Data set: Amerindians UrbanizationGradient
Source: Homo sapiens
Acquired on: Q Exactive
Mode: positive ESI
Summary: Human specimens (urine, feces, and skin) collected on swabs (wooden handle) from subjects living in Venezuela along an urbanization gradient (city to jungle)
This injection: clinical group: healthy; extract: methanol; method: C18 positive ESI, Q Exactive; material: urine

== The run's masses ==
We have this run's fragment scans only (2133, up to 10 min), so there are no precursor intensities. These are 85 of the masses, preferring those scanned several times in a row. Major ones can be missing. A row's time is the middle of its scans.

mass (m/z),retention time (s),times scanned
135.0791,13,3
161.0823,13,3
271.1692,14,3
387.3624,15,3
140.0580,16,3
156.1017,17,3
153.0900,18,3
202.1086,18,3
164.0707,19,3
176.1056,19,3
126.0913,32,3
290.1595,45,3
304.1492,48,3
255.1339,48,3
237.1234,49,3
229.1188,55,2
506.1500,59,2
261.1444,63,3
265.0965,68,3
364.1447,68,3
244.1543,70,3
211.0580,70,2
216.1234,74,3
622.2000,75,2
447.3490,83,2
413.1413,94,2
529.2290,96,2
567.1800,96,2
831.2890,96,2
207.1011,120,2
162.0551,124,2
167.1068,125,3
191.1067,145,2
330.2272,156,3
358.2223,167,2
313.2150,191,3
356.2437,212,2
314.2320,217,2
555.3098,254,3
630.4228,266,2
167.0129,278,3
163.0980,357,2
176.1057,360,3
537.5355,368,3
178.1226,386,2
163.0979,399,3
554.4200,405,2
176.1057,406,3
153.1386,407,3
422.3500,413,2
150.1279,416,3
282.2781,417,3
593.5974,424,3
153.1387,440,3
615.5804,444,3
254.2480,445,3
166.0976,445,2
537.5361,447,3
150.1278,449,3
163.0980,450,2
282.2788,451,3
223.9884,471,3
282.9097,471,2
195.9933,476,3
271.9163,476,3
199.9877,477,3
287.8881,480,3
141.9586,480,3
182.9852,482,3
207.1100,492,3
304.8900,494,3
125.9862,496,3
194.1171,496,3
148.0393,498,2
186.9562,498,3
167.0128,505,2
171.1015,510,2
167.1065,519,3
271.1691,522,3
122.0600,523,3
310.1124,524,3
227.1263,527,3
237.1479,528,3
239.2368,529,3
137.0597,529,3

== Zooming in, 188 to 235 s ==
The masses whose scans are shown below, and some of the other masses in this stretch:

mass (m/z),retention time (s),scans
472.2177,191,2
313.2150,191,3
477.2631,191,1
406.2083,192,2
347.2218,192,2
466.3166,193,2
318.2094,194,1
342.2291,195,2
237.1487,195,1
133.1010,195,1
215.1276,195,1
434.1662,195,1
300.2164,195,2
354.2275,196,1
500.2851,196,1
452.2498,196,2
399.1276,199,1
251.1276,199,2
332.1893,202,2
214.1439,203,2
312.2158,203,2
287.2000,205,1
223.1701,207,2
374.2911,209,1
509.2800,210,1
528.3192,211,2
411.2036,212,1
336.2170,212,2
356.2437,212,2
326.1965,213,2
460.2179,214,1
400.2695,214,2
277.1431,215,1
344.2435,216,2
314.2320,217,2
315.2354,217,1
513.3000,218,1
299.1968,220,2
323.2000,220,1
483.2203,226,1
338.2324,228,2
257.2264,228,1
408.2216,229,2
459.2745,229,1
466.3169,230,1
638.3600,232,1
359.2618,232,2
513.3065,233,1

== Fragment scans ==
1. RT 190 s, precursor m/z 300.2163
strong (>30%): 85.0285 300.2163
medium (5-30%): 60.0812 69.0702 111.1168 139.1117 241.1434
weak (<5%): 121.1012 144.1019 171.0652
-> acylcarnitine; CAR 9:1; C16H29NO4; [M+H]+.
Peaks: 60.0812 C3H10N+; 69.0702 C5H9+; 85.0285 C4H5O2+; 111.1168 C8H15+ (C8H15NO4 lost); 139.1117 C9H15O+ (C7H15NO3 lost); 241.1434 C13H21O4+ (C3H9N lost); 300.2163 precursor

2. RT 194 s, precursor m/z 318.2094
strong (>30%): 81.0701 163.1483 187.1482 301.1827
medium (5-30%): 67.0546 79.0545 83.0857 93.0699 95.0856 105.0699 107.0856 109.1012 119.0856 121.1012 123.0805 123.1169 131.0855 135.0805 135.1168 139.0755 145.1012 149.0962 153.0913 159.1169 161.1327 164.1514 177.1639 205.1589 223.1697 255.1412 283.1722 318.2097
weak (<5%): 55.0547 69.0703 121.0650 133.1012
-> Composition C16H32NO3S+; not identified further.
Peaks: 55.0547 C4H7+; 67.0546 C5H7+; 69.0703 C5H9+; 79.0545 C6H7+; 81.0701 C6H9+; 83.0857 C6H11+; 93.0699 C7H9+; 95.0856 C7H11+; 105.0699 C8H9+; 107.0856 C8H11+; 109.1012 C8H13+; 119.0856 C9H11+; 121.0650 C8H9O+; 121.1012 C9H13+; 123.0805 C8H11O+; 123.1169 C9H15+ (C7H17NO3S lost); 131.0855 C10H11+; 133.1012 C10H13+; 135.0805 C9H11O+; 135.1168 C10H15+; 139.0755 C8H11O2+; 145.1012 C11H13+; 149.0962 C10H13O+; 153.0913 C9H13O2+; 159.1169 C12H15+; 161.1327 C12H17+; 163.1483 C12H19+; 177.1639 C13H21+; 187.1482 C14H19+; 205.1589 C14H21O+; 223.1697 C14H23O2+; 255.1412 C14H23O2S+; 283.1722 C16H27O2S+ (H2O + NH3 lost); 301.1827 C16H29O3S+ (NH3 lost); 318.2097 precursor

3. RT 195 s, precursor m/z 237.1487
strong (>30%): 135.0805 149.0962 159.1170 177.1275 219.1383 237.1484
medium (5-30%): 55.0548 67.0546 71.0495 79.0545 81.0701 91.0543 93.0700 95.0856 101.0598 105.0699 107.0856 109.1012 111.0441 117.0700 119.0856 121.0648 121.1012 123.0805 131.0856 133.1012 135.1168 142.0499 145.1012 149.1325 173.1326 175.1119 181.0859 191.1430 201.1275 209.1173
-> Composition C14H21O3+; not identified further.
Peaks: 55.0548 C4H7+ (C10H14O3 lost); 67.0546 C5H7+ (C9H14O3 lost); 71.0495 C4H7O+ (C10H14O2 lost); 79.0545 C6H7+ (C8H14O3 lost); 81.0701 C6H9+ (C8H12O3 lost); 91.0543 C7H7+ (C7H14O3 lost); 93.0700 C7H9+ (C7H12O3 lost); 95.0856 C7H11+ (C7H10O3 lost); 101.0598 C5H9O2+ (C9H12O lost); 105.0699 C8H9+ (C6H12O3 lost); 107.0856 C8H11+ (C6H10O3 lost); 109.1012 C8H13+ (C6H8O3 lost); 111.0441 C6H7O2+ (C8H14O lost); 117.0700 C9H9+ (C5H12O3 lost); 119.0856 C9H11+ (C5H10O3 lost); 121.0648 C8H9O+ (C6H12O2 lost); 121.1012 C9H13+ (C5H8O3 lost); 123.0805 C8H11O+ (C6H10O2 lost); 131.0856 C10H11+ (C4H10O3 lost); 133.1012 C10H13+ (C4H8O3 lost); 135.0805 C9H11O+ (C5H10O2 lost); 135.1168 C10H15+ (C4H6O3 lost); 145.1012 C11H13+ (C3H8O3 lost); 149.0962 C10H13O+ (C4H8O2 lost); 149.1325 C11H17+ (C3H4O3 lost); 159.1170 C12H15+ (C2H6O3 lost); 173.1326 C13H17+ (CH2O2 + H2O lost); 175.1119 C12H15O+ (C2H6O2 lost); 177.1275 C12H17O+ (C2H4O2 lost); 181.0859 C10H13O3+ (C4H8 lost); 191.1430 C13H19O+ (CH2O2 lost); 201.1275 C14H17O+ (2 H2O lost); 209.1173 C12H17O3+ (C2H4 lost); 219.1383 C14H19O2+ (H2O lost); 237.1484 precursor

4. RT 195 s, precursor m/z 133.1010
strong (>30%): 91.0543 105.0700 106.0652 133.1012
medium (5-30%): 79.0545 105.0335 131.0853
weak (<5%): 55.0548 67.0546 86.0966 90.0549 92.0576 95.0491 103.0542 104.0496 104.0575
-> Composition C10H13+; not identified further.
Peaks: 79.0545 C6H7+ (C4H6 lost); 91.0543 C7H7+ (C3H6 lost); 105.0700 C8H9+ (C2H4 lost); 133.1012 precursor

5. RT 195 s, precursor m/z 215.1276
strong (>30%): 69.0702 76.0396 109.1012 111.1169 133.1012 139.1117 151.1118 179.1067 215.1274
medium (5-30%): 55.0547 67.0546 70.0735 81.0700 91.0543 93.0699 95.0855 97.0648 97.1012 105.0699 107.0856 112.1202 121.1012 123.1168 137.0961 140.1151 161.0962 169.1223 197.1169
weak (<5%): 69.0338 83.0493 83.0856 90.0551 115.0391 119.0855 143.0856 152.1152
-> Likely formula C11H18O4 ([M+H]+, ion C11H19O4+).
Peaks: 55.0547 C4H7+ (C7H12O4 lost); 67.0546 C5H7+ (C6H12O4 lost); 69.0338 C4H5O+ (C7H14O3 lost); 69.0702 C5H9+ (C6H10O4 lost); 81.0700 C6H9+ (C5H10O4 lost); 91.0543 C7H7+; 93.0699 C7H9+ (C4H10O4 lost); 95.0855 C7H11+ (C4H8O4 lost); 97.0648 C6H9O+ (C5H10O3 lost); 97.1012 C7H13+ (C4H6O4 lost); 105.0699 C8H9+; 107.0856 C8H11+ (C3H8O4 lost); 109.1012 C8H13+ (C3H6O4 lost); 111.1169 C8H15+ (C3H4O4 lost); 115.0391 C5H7O3+ (C6H12O lost); 119.0855 C9H11+; 121.1012 C9H13+ (C2H6O4 lost); 123.1168 C9H15+ (C2H4O4 lost); 133.1012 C10H13+; 137.0961 C9H13O+ (C2H6O3 lost); 139.1117 C9H15O+ (C2H4O3 lost); 143.0856 C11H11+; 151.1118 C10H15O+ (CH2O2 + H2O lost); 161.0962 C11H13O+ (3 H2O lost); 169.1223 C10H17O2+ (CH2O2 lost); 179.1067 C11H15O2+ (2 H2O lost); 197.1169 C11H17O3+ (H2O lost); 215.1274 precursor

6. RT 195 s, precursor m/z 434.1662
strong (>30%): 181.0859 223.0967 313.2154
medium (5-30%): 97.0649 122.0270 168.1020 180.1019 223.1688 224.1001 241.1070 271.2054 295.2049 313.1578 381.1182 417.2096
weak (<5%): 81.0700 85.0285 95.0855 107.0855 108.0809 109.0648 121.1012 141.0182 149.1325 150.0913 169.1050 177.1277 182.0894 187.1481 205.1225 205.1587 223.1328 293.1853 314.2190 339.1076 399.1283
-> Likely formula C18H24O11 ([M+NH4]+, ion C18H28NO11+).
Peaks: 97.0649 C6H9O+; 109.0648 C7H9O+; 168.1020 C9H14NO2+; 180.1019 C10H14NO2+; 181.0859 C10H13O3+; 205.1587 C14H21O+; 223.0967 C12H15O4+; 223.1328 C13H19O3+; 223.1688 C14H23O2+; 241.1070 C12H17O5+ (C6H11NO6 lost); 381.1182 C18H21O9+ (2 H2O + NH3 lost)

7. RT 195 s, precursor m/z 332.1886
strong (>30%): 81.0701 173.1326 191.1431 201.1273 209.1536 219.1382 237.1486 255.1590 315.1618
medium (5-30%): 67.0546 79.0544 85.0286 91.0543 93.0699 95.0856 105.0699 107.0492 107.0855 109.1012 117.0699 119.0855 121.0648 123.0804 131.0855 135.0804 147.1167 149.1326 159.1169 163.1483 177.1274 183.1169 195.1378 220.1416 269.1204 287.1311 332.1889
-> Composition C16H30NO4S+; not identified further.
Peaks: 67.0546 C5H7+; 79.0544 C6H7+; 81.0701 C6H9+; 85.0286 C4H5O2+; 91.0543 C7H7+; 93.0699 C7H9+; 95.0856 C7H11+; 105.0699 C8H9+; 107.0492 C7H7O+; 107.0855 C8H11+; 109.1012 C8H13+; 117.0699 C9H9+; 119.0855 C9H11+; 121.0648 C8H9O+; 123.0804 C8H11O+; 131.0855 C10H11+; 135.0804 C9H11O+; 147.1167 C11H15+; 149.1326 C11H17+ (C5H13NO4S lost); 159.1169 C12H15+; 163.1483 C12H19+ (C4H11NO4S lost); 173.1326 C13H17+; 177.1274 C12H17O+; 183.1169 C14H15+; 191.1431 C13H19O+; 195.1378 C12H19O2+ (C4H11NO2S lost); 201.1273 C14H17O+; 209.1536 C13H21O2+ (C3H9NO2S lost); 219.1382 C14H19O2+; 237.1486 C14H21O3+; 255.1590 C14H23O4+ (C2H7NS lost); 269.1204 C14H21O3S+; 287.1311 C14H23O4S+ (C2H7N lost); 315.1618 C16H27O4S+ (NH3 lost); 332.1889 precursor

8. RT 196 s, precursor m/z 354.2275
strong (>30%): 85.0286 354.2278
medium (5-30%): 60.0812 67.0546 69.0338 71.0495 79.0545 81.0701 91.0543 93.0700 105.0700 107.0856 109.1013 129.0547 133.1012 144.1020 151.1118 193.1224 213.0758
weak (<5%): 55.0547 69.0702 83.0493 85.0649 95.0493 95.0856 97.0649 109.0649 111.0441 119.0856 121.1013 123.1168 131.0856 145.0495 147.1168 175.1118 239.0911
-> acylcarnitine; CAR 12:3;O; C19H31NO5; [M+H]+.
Peaks: 60.0812 C3H10N+; 67.0546 C5H7+; 69.0338 C4H5O+; 69.0702 C5H9+; 71.0495 C4H7O+; 79.0545 C6H7+; 81.0701 C6H9+; 83.0493 C5H7O+; 85.0286 C4H5O2+; 85.0649 C5H9O+; 91.0543 C7H7+; 93.0700 C7H9+; 95.0493 C6H7O+; 95.0856 C7H11+; 105.0700 C8H9+; 107.0856 C8H11+; 109.0649 C7H9O+; 109.1013 C8H13+; 111.0441 C6H7O2+; 119.0856 C9H11+; 121.1013 C9H13+; 123.1168 C9H15+; 129.0547 C6H9O3+; 131.0856 C10H11+; 133.1012 C10H13+; 144.1020 C7H14NO2+; 145.0495 C6H9O4+; 147.1168 C11H15+; 151.1118 C10H15O+; 175.1118 C12H15O+ (C7H17NO4 lost); 193.1224 C12H17O2+ (C7H15NO3 lost); 213.0758 C10H13O5+ (C9H19N lost); 354.2278 precursor

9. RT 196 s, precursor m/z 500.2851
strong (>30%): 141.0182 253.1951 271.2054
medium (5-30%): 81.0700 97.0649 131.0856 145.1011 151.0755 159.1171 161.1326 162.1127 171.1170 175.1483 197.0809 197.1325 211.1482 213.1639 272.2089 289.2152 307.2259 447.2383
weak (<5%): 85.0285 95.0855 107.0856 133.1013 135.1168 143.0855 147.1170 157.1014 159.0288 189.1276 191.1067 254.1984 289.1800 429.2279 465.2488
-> Composition C25H42NO9+; not identified further. Class: Steroids and steroid derivatives.
Peaks: 81.0700 C6H9+; 85.0285 C4H5O2+; 95.0855 C7H11+; 97.0649 C6H9O+; 131.0856 C10H11+; 133.1013 C10H13+; 141.0182 C6H5O4+; 145.1011 C11H13+; 151.0755 C9H11O2+; 157.1014 C12H13+; 159.1171 C12H15+; 161.1326 C12H17+; 162.1127 C7H16NO3+; 171.1170 C13H15+; 175.1483 C13H19+; 189.1276 C13H17O+; 191.1067 C12H15O2+; 197.0809 C10H13O4+; 197.1325 C15H17+; 211.1482 C16H19+; 213.1639 C16H21+; 253.1951 C19H25+; 271.2054 C19H27O+; 289.1800 C18H25O3+; 289.2152 C19H29O2+; 307.2259 C19H31O3+ (C6H11NO6 lost); 429.2279 C25H33O6+; 447.2383 C25H35O7+ (2 H2O + NH3 lost); 465.2488 C25H37O8+ (H2O + NH3 lost)

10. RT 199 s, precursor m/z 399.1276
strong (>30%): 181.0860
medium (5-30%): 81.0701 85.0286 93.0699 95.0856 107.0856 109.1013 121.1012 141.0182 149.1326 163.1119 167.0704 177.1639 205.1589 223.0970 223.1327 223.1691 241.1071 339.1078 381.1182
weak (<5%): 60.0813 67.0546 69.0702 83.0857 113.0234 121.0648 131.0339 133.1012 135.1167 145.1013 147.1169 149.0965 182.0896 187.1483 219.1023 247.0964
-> Elutes with scan 6, and the two masses fit one molecule, C18H24O11, as [M+NH4]+ there and [M+H-H2O]+ here. So this ion is probably C18H23O10+.
Peaks: 69.0702 C5H9+; 81.0701 C6H9+; 85.0286 C4H5O2+; 93.0699 C7H9+; 95.0856 C7H11+; 107.0856 C8H11+; 109.1013 C8H13+; 113.0234 C5H5O3+; 121.0648 C8H9O+; 121.1012 C9H13+; 141.0182 C6H5O4+; 147.1169 C11H15+; 149.1326 C11H17+; 163.1119 C11H15O+; 167.0704 C9H11O3+; 181.0860 C10H13O3+; 187.1483 C14H19+; 205.1589 C14H21O+ (C4H2O9 lost); 223.0970 C12H15O4+ (C6H8O6 lost); 223.1327 C13H19O3+ (C5H4O7 lost); 241.1071 C12H17O5+ (C6H6O5 lost); 339.1078 C16H19O8+ (C2H4O2 lost); 381.1182 C18H21O9+ (H2O lost)

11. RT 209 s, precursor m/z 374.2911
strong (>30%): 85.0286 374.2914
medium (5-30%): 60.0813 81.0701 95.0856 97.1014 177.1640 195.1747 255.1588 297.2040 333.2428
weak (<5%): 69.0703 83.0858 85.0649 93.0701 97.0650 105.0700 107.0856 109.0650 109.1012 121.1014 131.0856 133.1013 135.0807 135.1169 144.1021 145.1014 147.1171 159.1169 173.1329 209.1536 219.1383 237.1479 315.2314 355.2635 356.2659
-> [M+H]+ of CAR 13:0;O, C20H39NO5 (rule-based lipid annotation).
Peaks: 60.0813 C3H10N+; 81.0701 C6H9+; 85.0286 C4H5O2+; 95.0856 C7H11+; 97.1014 C7H13+; 107.0856 C8H11+; 121.1014 C9H13+; 135.1169 C10H15+; 177.1640 C13H21+; 195.1747 C13H23O+ (C7H17NO4 lost); 374.2914 precursor

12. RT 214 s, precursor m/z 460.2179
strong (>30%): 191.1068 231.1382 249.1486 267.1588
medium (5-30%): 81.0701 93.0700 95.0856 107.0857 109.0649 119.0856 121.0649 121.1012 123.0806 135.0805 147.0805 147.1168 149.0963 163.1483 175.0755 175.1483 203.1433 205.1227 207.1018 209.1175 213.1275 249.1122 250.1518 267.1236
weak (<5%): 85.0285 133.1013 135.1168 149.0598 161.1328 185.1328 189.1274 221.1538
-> Likely formula C21H30O10 ([M+NH4]+, ion C21H34NO10+).
Peaks: 81.0701 C6H9+; 93.0700 C7H9+; 95.0856 C7H11+; 107.0857 C8H11+; 109.0649 C7H9O+; 119.0856 C9H11+; 121.0649 C8H9O+; 121.1012 C9H13+; 123.0806 C8H11O+; 135.0805 C9H11O+; 135.1168 C10H15+; 147.0805 C10H11O+; 147.1168 C11H15+; 149.0598 C9H9O2+; 149.0963 C10H13O+; 161.1328 C12H17+; 163.1483 C12H19+; 175.0755 C11H11O2+; 175.1483 C13H19+; 185.1328 C14H17+; 191.1068 C12H15O2+; 203.1433 C14H19O+; 205.1227 C13H17O2+; 207.1018 C12H15O3+; 209.1175 C12H17O3+; 213.1275 C15H17O+; 221.1538 C14H21O2+; 231.1382 C15H19O2+; 249.1122 C14H17O4+; 249.1486 C15H21O3+; 267.1236 C14H19O5+ (C7H15NO5 lost); 267.1588 C15H23O4+ (C6H11NO6 lost)

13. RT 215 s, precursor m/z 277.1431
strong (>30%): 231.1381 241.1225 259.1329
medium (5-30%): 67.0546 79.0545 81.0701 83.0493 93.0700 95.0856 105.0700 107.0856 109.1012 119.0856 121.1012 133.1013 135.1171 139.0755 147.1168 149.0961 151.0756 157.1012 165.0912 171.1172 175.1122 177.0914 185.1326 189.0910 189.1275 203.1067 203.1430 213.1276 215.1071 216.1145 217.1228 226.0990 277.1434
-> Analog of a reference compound (CC(C(=O)O)=C1CCC2(C)CCC(=O)C(C)C2C1=O); mass difference +12.0000, +C. (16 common, 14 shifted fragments) Formula C16H20O4, [M+H]+. The formula is firmer than the structure.
Peaks: 81.0701 C6H9+ (C10H12O4 lost); 83.0493 C5H7O+ (C11H14O3 lost); 93.0700 C7H9+ (C9H12O4 lost); 95.0856 C7H11+ (C9H10O4 lost); 105.0700 C8H9+ (C8H12O4 lost); 107.0856 C8H11+ (C8H10O4 lost); 119.0856 C9H11+ (C7H10O4 lost); 121.1012 C9H13+ (C7H8O4 lost); 133.1013 C10H13+ (C6H8O4 lost); 135.1171 C10H15+ (C6H6O4 lost); 147.1168 C11H15+ (C5H6O4 lost); 149.0961 C10H13O+ (C6H8O3 lost); 151.0756 C9H11O2+ (C7H10O2 lost); 157.1012 C12H13+ (C4H8O4 lost); 171.1172 C13H15+ (C3H6O4 lost); 175.1122 C12H15O+ (C4H6O3 lost); 177.0914 C11H13O2+ (C5H8O2 lost); 185.1326 C14H17+ (C2H4O4 lost); 189.0910 C12H13O2+ (C4H8O2 lost); 189.1275 C13H17O+ (C3H4O3 lost); 203.1067 C13H15O2+ (C3H6O2 lost); 203.1430 C14H19O+ (C2H2O3 lost); 213.1276 C15H17O+ (CH2O2 + H2O lost); 217.1228 C14H17O2+ (C2H4O2 lost); 231.1381 C15H19O2+ (CH2O2 lost); 241.1225 C16H17O2+ (2 H2O lost); 259.1329 C16H19O3+ (H2O lost); 277.1434 precursor

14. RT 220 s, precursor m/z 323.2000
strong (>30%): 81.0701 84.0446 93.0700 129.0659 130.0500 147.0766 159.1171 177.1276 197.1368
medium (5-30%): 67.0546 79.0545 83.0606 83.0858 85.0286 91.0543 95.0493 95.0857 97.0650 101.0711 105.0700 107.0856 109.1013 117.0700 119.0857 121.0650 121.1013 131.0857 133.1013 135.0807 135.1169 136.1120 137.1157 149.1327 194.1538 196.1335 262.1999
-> By mass alone: 159.1171 C12H15+, 149.1327 C11H17+, 147.0766 C5H11N2O3+, 136.1120 C9H14N+, 135.1169 C10H15+, 135.0807 C9H11O+, 133.1013 C10H13+, 131.0857 C10H11+, 121.1013 C9H13+, 121.0650 C8H9O+, 119.0857 C9H11+, 117.0700 C9H9+, 109.1013 C8H13+, 107.0856 C8H11+, 105.0700 C8H9+, 101.0711 C4H9N2O+, 97.0650 C6H9O+, 95.0857 C7H11+, 95.0493 C6H7O+, 93.0700 C7H9+, 91.0543 C7H7+, 85.0286 C4H5O2+, 84.0446 C4H6NO+, 83.0858 C6H11+, 83.0606 C4H7N2+, 81.0701 C6H9+, 79.0545 C6H7+, 67.0546 C5H7+. Possible markers: 84.0446 (glutamate or glutamine fragment). No confident formula. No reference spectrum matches.

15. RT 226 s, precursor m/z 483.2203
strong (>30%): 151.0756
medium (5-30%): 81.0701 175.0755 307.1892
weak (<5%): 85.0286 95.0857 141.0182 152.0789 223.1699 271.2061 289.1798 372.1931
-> Ion formula probably C22H36NaO10+. Another ion of the same compound would help confirm this.
Peaks: 81.0701 C6H9+; 141.0182 C6H5O4+; 151.0756 C9H11O2+; 175.0755 C11H11O2+; 307.1892 C16H28NaO4+ (C6H8O6 lost)

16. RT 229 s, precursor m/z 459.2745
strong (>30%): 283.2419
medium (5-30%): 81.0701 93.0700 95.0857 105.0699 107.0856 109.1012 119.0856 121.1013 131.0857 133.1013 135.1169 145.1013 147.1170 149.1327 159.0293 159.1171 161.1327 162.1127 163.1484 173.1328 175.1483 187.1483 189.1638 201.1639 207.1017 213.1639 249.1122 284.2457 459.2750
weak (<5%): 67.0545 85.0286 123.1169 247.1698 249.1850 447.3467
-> Composition C27H39O6+; not identified further. Class: Steroids and steroid derivatives.
Peaks: 81.0701 C6H9+; 85.0286 C4H5O2+; 93.0700 C7H9+; 95.0857 C7H11+; 105.0699 C8H9+; 107.0856 C8H11+; 109.1012 C8H13+; 119.0856 C9H11+; 121.1013 C9H13+; 123.1169 C9H15+; 131.0857 C10H11+; 133.1013 C10H13+; 135.1169 C10H15+; 145.1013 C11H13+; 147.1170 C11H15+; 149.1327 C11H17+; 159.0293 C6H7O5+; 159.1171 C12H15+; 161.1327 C12H17+; 163.1484 C12H19+; 173.1328 C13H17+; 175.1483 C13H19+; 187.1483 C14H19+; 189.1638 C14H21+; 201.1639 C15H21+; 207.1017 C12H15O3+; 213.1639 C16H21+; 249.1122 C14H17O4+; 249.1850 C16H25O2+; 283.2419 C21H31+ (C6H8O6 lost); 459.2750 precursor

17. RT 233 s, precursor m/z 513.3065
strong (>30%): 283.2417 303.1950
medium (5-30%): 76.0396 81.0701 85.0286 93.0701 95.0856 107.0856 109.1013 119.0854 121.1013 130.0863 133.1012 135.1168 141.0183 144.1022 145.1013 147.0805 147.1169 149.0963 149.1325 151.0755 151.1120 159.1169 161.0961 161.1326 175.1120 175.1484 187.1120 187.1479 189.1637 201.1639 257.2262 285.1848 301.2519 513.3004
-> By mass alone: 161.1326 C12H17+, 159.1169 C12H15+, 151.1120 C10H15O+, 149.1325 C11H17+, 149.0963 C10H13O+, 147.1169 C11H15+, 145.1013 C11H13+, 144.1022 C7H14NO2+, 135.1168 C10H15+, 133.1012 C10H13+, 121.1013 C9H13+, 119.0854 C9H11+, 109.1013 C8H13+, 107.0856 C8H11+, 95.0856 C7H11+, 93.0701 C7H9+, 85.0286 C4H5O2+, 81.0701 C6H9+, 76.0396 C2H6NO2+. No confident formula. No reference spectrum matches.

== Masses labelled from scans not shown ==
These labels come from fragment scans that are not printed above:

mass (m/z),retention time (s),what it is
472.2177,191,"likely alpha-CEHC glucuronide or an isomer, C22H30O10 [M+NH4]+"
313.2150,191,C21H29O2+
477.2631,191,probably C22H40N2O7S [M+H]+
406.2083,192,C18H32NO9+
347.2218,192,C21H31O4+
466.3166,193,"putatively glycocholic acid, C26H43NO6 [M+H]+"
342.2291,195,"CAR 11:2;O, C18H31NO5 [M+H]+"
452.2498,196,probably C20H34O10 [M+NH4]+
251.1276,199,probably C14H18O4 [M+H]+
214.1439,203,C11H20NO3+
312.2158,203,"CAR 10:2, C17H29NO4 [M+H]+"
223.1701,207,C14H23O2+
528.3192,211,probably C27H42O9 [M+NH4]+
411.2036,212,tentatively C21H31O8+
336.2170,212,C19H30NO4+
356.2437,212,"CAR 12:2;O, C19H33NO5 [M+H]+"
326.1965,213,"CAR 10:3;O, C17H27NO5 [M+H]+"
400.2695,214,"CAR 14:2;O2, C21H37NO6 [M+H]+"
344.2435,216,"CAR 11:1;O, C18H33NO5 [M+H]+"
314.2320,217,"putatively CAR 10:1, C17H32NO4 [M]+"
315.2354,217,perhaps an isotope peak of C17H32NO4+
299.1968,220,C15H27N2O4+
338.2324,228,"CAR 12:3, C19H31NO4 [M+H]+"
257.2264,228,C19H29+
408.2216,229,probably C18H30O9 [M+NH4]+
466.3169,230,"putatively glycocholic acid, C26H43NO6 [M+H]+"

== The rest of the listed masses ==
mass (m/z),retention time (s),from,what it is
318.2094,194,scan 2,C16H32NO3S+
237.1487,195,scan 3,C14H21O3+
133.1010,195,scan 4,C10H13+
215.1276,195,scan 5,probably C11H18O4 [M+H]+
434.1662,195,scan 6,probably C18H24O11 [M+NH4]+
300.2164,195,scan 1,"CAR 9:1, C16H29NO4 [M+H]+"
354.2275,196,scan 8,"CAR 12:3;O, C19H31NO5 [M+H]+"
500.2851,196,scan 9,C25H42NO9+
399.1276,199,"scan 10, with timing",probably [M+H-H2O]+ of the molecule that gives 434.1662 (C18H24O11)
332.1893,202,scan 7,C16H30NO4S+
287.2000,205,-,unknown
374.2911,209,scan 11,"CAR 13:0;O, C20H39NO5 [M+H]+"
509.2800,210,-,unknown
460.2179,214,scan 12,probably C21H30O10 [M+NH4]+
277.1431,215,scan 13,probably C16H20O4 [M+H]+
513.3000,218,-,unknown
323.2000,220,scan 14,unknown
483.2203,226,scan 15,tentatively C22H36NaO10+
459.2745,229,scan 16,C27H39O6+
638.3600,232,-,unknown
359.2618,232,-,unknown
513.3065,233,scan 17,unknown

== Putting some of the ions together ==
- At 195 s, 2 masses probably come from one molecule, C18H24O11: 434.1662 [M+NH4]+ and 399.1276 [M+H-H2O]+.